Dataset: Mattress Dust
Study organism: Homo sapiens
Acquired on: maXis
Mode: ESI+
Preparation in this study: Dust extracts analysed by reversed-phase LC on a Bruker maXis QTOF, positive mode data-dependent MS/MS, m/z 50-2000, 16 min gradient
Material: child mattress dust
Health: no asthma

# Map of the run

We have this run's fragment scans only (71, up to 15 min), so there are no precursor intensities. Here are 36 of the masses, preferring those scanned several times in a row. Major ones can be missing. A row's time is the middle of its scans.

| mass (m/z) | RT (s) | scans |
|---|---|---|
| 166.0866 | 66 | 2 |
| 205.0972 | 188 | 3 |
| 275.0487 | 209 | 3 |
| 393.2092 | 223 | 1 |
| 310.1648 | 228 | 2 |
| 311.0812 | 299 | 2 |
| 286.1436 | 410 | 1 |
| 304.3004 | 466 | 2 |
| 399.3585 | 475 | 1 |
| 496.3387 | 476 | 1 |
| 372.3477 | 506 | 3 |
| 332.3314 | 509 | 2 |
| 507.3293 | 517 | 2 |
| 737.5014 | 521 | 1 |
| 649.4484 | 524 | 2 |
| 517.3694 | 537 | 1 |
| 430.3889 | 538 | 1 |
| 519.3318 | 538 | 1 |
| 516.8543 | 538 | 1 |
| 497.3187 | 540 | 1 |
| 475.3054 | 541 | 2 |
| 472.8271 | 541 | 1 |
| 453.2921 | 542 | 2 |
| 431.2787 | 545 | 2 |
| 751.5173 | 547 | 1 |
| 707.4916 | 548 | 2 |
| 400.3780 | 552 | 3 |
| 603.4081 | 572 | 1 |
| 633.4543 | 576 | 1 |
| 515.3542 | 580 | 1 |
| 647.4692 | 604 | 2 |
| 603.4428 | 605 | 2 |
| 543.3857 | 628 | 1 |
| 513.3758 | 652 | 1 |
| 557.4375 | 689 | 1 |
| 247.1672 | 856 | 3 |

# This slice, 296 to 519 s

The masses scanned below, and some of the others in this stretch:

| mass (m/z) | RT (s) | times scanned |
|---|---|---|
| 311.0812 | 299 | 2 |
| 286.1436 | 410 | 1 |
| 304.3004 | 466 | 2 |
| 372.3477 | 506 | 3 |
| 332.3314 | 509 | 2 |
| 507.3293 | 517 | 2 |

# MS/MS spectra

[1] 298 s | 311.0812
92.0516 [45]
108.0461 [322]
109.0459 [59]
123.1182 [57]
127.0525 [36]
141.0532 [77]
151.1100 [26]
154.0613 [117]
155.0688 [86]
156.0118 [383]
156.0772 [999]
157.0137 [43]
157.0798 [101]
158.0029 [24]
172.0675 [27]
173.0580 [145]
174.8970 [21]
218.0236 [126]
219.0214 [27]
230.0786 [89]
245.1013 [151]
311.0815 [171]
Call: Likely Sulfadimethoxine, COc1cc(NS(=O)(=O)c2ccc(N)cc2)nc(OC)n1 (C12H14N4O4S, [M+H]+).
Structure candidates for C12H14N4O4S [M+H]+, most likely first: Sulfadimethoxine, COc1cc(NS(=O)(=O)c2ccc(N)cc2)nc(OC)n1: 0.78; sulphamoprine, COc1cc(OC)nc(NS(=O)(=O)c2ccc(N)cc2)n1: 0.09; Sulfadoxine, COc1ncnc(NS(=O)(=O)c2ccc(N)cc2)c1OC: 0.05; none of these: 0.08
Peak formulas, by exact mass: 92.0516 C3H10NS+; 123.1182 C9H15+; 154.0613 C6H8N3O2+; 156.0118 C6H6NO2S+; 156.0772 C6H10N3O2+; 218.0236 C6H8N3O4S+; 245.1013 C12H13N4O2+; 311.0815 precursor

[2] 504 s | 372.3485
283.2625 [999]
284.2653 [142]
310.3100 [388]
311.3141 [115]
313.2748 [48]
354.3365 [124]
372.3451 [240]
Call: C22H46NO3+; most likely C22H45NO3 as [M+H]+. No structure assigned.
Structure candidates for C22H46NO3 [M]+, most likely first: 2-hexadecanoyloxyethyl-(2-hydroxyethyl)-dimethylazanium, CCCCCCCCCCCCCCCC(=O)OCC[N+](C)(C)CCO: 0.11; none of these: 0.89
Peak formulas, by exact mass: 283.2625 C18H35O2+; 310.3100 C20H40NO+; 313.2748 C19H37O3+; 354.3365 C22H44NO2+; 372.3451 precursor

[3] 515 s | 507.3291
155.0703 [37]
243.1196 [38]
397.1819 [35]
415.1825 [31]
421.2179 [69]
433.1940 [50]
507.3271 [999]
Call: Composition C29H47O7+; not identified further. This scan alone may not settle the call.

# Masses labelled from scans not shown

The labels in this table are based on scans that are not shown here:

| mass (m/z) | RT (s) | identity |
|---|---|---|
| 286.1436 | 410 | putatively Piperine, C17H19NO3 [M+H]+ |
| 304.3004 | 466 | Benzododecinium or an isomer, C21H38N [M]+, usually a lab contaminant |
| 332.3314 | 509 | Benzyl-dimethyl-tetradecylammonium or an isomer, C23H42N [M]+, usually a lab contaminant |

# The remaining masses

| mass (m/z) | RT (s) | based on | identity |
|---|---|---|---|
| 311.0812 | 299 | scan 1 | likely Sulfadimethoxine, C12H14N4O4S [M+H]+, often an added standard |
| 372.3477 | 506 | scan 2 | probably C22H45NO3 [M+H]+ |
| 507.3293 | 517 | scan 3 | probably C29H47O7+ |